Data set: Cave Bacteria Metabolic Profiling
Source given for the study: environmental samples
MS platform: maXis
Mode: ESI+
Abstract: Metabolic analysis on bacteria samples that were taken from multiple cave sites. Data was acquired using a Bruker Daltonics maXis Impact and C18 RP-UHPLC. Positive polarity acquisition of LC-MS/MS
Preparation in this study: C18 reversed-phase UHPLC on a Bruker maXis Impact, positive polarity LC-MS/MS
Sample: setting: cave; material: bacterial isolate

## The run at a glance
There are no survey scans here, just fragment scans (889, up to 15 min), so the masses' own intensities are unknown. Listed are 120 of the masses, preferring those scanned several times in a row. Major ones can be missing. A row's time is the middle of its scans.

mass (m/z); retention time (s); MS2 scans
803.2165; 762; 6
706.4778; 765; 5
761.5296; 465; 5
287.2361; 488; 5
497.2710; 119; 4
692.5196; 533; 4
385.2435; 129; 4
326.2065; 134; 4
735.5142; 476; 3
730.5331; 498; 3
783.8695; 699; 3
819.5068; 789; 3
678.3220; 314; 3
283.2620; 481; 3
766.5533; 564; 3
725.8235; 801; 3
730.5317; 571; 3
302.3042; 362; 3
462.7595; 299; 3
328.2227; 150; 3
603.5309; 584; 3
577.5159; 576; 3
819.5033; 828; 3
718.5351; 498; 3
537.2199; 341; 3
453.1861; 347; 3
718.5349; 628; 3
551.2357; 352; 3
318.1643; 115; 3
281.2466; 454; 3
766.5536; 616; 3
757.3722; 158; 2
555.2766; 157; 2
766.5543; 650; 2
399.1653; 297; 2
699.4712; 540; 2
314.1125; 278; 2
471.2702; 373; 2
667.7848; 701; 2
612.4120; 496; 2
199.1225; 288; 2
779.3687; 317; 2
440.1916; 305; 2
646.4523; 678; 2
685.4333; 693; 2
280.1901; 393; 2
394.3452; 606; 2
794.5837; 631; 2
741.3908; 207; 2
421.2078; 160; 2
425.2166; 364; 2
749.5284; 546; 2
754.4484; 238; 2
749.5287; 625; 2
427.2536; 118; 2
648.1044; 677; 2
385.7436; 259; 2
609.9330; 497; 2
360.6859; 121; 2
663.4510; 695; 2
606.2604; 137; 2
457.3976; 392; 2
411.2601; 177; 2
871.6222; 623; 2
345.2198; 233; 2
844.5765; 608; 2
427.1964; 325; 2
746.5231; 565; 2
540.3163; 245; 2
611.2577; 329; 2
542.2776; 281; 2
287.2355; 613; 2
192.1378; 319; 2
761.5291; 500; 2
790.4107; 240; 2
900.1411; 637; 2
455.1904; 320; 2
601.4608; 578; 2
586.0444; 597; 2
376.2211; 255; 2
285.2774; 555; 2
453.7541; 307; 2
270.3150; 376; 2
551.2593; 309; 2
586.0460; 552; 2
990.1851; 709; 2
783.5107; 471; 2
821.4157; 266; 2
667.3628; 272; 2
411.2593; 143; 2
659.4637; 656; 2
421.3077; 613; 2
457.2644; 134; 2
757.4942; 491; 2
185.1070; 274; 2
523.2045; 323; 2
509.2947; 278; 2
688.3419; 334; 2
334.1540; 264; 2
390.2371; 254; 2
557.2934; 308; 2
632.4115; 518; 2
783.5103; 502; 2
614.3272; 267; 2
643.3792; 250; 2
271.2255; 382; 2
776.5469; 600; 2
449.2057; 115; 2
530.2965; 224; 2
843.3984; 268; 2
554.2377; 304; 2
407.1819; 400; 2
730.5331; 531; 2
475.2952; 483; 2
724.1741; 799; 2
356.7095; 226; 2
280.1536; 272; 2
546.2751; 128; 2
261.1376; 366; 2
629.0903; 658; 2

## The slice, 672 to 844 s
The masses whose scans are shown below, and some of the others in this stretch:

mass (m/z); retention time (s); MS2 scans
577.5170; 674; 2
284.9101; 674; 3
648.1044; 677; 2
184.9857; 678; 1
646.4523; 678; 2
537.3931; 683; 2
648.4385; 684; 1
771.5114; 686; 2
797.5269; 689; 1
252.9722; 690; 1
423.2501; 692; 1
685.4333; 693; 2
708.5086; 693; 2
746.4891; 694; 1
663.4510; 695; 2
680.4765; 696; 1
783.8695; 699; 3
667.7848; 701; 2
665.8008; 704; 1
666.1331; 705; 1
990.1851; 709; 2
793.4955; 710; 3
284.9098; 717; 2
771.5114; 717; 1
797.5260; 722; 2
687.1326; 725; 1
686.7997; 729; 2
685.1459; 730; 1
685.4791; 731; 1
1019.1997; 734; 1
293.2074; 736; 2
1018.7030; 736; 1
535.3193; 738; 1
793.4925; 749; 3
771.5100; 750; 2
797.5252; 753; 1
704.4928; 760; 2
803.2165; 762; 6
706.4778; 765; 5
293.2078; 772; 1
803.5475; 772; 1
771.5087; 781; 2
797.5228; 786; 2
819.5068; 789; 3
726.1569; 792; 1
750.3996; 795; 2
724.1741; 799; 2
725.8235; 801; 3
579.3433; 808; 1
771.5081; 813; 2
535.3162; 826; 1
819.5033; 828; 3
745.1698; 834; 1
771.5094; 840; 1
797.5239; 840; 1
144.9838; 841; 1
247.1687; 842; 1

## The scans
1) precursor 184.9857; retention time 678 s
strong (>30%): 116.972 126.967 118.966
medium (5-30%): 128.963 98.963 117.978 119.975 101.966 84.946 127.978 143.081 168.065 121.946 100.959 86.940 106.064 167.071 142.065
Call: Reads as inorganic or metal-containing ion. Confidence 0.80.

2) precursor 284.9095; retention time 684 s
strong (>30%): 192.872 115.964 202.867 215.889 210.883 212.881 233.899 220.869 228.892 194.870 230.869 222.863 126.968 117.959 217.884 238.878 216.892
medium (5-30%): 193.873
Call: Reads as inorganic or metal-containing ion. Confidence 0.80.

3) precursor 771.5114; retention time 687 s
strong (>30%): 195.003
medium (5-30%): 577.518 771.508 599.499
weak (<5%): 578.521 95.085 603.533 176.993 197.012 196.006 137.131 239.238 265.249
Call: C40H77NaO10P+; most likely C40H77O10P as [M+Na]+. No structure assigned. Confidence 0.86.
Annotated peaks:
- m/z 195.003 C3H9NaO6P+
- m/z 771.508 precursor

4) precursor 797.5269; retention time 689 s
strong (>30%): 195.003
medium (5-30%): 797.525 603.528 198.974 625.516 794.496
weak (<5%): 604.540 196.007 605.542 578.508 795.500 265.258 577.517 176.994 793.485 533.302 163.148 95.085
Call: C42H79NaO10P+; most likely C42H79O10P as [M+Na]+. No structure assigned. Confidence 0.87.
Annotated peaks:
- m/z 195.003 C3H9NaO6P+
- m/z 797.525 precursor

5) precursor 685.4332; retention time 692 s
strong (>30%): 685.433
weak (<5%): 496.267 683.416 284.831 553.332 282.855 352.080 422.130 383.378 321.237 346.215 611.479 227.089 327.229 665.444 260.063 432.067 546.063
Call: Ion formula probably C42H63NaO4P+. Another ion of the same compound would help confirm this.

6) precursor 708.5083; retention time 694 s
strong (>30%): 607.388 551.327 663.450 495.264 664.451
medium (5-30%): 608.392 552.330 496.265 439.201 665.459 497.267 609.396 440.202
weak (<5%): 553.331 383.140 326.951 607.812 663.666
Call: Neutral losses: C2H7N to 663.450. Formula candidates: C40H70NO9+, score 0.09.

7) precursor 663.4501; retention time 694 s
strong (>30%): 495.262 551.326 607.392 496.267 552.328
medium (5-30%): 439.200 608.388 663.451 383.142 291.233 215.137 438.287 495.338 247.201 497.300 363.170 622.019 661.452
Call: Composition C42H64O4P+; not identified further. Confidence 0.95. Likely class: Organic phosphoric acids and derivatives.
Annotated peaks:
- m/z 383.142 C22H24O4P+
- m/z 439.200 C26H32O4P+
- m/z 495.262 C30H40O4P+
- m/z 551.326 C34H48O4P+
- m/z 607.392 C38H56O4P+ (loss of C4H8)
- m/z 663.451 precursor

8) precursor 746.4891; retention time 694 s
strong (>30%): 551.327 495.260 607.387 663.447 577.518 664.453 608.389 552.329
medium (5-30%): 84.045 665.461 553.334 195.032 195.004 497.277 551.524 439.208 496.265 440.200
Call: By mass alone: 84.045 C4H6NO+.

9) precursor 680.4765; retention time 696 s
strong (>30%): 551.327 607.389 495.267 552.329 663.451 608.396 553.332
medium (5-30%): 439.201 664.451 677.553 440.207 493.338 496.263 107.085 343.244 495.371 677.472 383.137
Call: Ion formula probably C42H67NO4P+. A better scan would help confirm this. Confidence 0.82.
Annotated peaks:
- m/z 107.085 C8H11+
- m/z 383.137 C22H24O4P+
- m/z 439.201 C26H32O4P+
- m/z 495.267 C30H40O4P+
- m/z 496.263 C29H39NO4P+
- m/z 551.327 C34H48O4P+
- m/z 552.329 C33H47NO4P+
- m/z 607.389 C38H56O4P+ (loss of C4H11N)
- m/z 663.451 C42H64O4P+ (loss of NH3)
- m/z 664.451 C41H63NO4P+ (loss of CH4)

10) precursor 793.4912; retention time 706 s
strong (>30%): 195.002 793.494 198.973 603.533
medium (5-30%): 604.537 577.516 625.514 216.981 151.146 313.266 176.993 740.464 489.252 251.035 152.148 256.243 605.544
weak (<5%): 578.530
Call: Ion formula probably C42H75NaO10P+. A better scan would help confirm this. Confidence 0.71.
Annotated peaks:
- m/z 195.002 C3H9NaO6P+
- m/z 793.494 precursor

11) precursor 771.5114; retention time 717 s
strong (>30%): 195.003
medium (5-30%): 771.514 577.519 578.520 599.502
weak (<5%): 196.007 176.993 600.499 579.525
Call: C40H77NaO10P+; most likely C40H77O10P as [M+Na]+. No structure assigned. Confidence 0.88.
Annotated peaks:
- m/z 195.003 C3H9NaO6P+
- m/z 771.514 precursor

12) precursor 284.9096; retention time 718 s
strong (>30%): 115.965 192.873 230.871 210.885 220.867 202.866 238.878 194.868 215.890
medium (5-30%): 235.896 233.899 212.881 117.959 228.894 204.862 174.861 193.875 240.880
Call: Reads as inorganic or metal-containing ion. Confidence 0.80.

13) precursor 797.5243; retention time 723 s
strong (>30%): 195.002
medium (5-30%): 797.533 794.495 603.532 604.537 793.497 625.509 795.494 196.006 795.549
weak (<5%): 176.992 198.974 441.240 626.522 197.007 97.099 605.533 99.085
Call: Ion formula probably C42H79NaO10P+. Confidence 0.53. Likely class: Glycerophospholipids.
Annotated peaks:
- m/z 176.992 C3H7NaO5P+
- m/z 195.002 C3H9NaO6P+
- m/z 797.533 precursor

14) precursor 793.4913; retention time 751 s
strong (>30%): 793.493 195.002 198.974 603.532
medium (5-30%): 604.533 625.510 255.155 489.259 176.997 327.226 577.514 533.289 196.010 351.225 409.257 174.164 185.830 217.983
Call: Ion formula probably C42H75NaO10P+. Confidence 0.57.
Annotated peaks:
- m/z 195.002 C3H9NaO6P+
- m/z 255.155 C12H24NaO4+
- m/z 793.493 precursor

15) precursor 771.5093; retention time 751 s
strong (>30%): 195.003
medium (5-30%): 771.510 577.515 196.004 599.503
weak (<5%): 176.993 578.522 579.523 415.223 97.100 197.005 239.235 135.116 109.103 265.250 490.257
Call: C40H77NaO10P+; most likely C40H77O10P as [M+Na]+. No structure assigned. Confidence 0.85.
Annotated peaks:
- m/z 176.993 C3H7NaO5P+
- m/z 195.003 C3H9NaO6P+
- m/z 771.510 precursor

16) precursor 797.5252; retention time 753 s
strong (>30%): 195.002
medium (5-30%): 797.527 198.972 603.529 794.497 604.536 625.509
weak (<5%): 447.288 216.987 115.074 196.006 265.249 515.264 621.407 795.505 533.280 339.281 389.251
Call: Ion formula probably C42H79NaO10P+.
Annotated peaks:
- m/z 115.074 C6H11O2+
- m/z 195.002 C3H9NaO6P+
- m/z 265.249 C16H34NaO+
- m/z 797.527 precursor

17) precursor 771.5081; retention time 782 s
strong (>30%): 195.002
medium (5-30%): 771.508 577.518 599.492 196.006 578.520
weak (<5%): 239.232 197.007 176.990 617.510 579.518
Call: Ion formula probably C40H77NaO10P+.

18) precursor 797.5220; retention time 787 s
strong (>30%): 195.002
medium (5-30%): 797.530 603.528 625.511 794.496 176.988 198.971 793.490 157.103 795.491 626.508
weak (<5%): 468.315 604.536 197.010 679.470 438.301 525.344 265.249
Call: Ion formula probably C42H79NaO10P+.
Annotated peaks:
- m/z 197.010 C8H5O6+
- m/z 797.530 precursor

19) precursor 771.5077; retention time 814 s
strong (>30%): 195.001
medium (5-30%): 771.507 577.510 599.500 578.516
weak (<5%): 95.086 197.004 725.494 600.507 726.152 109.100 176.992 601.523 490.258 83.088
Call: Ion formula probably C40H77NaO10P+.

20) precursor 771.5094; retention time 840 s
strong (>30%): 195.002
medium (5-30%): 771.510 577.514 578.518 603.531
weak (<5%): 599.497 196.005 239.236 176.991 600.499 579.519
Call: C40H77NaO10P+; most likely C40H77O10P as [M+Na]+. No structure assigned. Confidence 0.88. Likely class: Glycerophospholipids.
Annotated peaks:
- m/z 195.002 C3H9NaO6P+
- m/z 771.510 precursor

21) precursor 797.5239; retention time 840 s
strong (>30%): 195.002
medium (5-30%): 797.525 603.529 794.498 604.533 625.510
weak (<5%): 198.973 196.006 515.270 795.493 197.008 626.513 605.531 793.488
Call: C42H79NaO10P+; most likely C42H79O10P as [M+Na]+. No structure assigned. Confidence 0.90.
Annotated peaks:
- m/z 195.002 C3H9NaO6P+
- m/z 797.525 precursor

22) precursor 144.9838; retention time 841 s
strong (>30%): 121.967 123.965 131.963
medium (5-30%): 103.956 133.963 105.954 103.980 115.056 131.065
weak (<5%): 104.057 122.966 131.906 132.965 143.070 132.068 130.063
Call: Reads as inorganic or metal-containing ion. Confidence 0.80.

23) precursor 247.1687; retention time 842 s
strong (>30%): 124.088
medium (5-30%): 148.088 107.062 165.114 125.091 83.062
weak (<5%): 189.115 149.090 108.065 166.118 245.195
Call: Ion formula probably C12H19N6+. Confidence 0.74.
Annotated peaks:
- m/z 83.062 C4H7N2+
- m/z 124.088 C6H10N3+
- m/z 148.088 C8H10N3+ (loss of C4H9N3)
- m/z 165.114 C8H13N4+ (loss of C4H6N2)
- m/z 189.115 C10H13N4+ (loss of C2H6N2)

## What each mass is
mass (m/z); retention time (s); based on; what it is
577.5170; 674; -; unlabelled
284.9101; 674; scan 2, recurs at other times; probably an inorganic or metal-containing ion (perhaps background, or a peak's tail)
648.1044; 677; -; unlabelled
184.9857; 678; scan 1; probably an inorganic or metal-containing ion
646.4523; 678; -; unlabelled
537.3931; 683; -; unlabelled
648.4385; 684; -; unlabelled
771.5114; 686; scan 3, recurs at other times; probably C40H77O10P [M+Na]+ (perhaps background, or a peak's tail)
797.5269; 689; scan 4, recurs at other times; probably C42H79O10P [M+Na]+ (perhaps background, or a peak's tail)
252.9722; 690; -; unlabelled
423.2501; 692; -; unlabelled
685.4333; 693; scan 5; tentatively C42H63NaO4P+
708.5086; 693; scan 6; unlabelled
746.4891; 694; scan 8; unlabelled
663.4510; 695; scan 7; C42H64O4P+
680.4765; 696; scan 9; tentatively C42H67NO4P+
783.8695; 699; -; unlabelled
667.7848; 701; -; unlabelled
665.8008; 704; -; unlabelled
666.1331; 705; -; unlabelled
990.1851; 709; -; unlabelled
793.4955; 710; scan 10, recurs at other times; tentatively C42H75NaO10P+ (perhaps background, or a peak's tail)
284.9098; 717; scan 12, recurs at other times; probably an inorganic or metal-containing ion (perhaps background, or a peak's tail)
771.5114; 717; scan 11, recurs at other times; probably C40H77O10P [M+Na]+ (perhaps background, or a peak's tail)
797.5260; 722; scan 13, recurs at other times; tentatively C42H79NaO10P+ (perhaps background, or a peak's tail)
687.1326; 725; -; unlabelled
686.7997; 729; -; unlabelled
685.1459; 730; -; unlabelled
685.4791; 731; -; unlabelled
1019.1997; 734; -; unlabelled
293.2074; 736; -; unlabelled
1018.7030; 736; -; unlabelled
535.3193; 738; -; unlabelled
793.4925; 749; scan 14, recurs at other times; tentatively C42H75NaO10P+ (perhaps background, or a peak's tail)
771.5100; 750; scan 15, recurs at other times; probably C40H77O10P [M+Na]+ (perhaps background, or a peak's tail)
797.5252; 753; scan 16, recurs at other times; tentatively C42H79NaO10P+ (perhaps background, or a peak's tail)
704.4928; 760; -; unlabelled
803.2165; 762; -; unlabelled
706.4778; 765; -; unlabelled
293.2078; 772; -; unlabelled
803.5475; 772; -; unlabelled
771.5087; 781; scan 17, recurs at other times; tentatively C40H77NaO10P+ (perhaps background, or a peak's tail)
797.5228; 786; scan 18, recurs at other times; tentatively C42H79NaO10P+ (perhaps background, or a peak's tail)
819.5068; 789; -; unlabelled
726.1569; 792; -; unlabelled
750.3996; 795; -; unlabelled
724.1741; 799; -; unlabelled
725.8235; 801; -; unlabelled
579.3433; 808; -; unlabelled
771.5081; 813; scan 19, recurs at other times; tentatively C40H77NaO10P+ (perhaps background, or a peak's tail)
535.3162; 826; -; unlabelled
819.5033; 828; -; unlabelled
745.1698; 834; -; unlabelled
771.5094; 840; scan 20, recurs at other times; probably C40H77O10P [M+Na]+ (perhaps background, or a peak's tail)
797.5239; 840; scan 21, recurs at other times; probably C42H79O10P [M+Na]+ (perhaps background, or a peak's tail)
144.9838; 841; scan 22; probably an inorganic or metal-containing ion
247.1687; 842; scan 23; tentatively C12H19N6+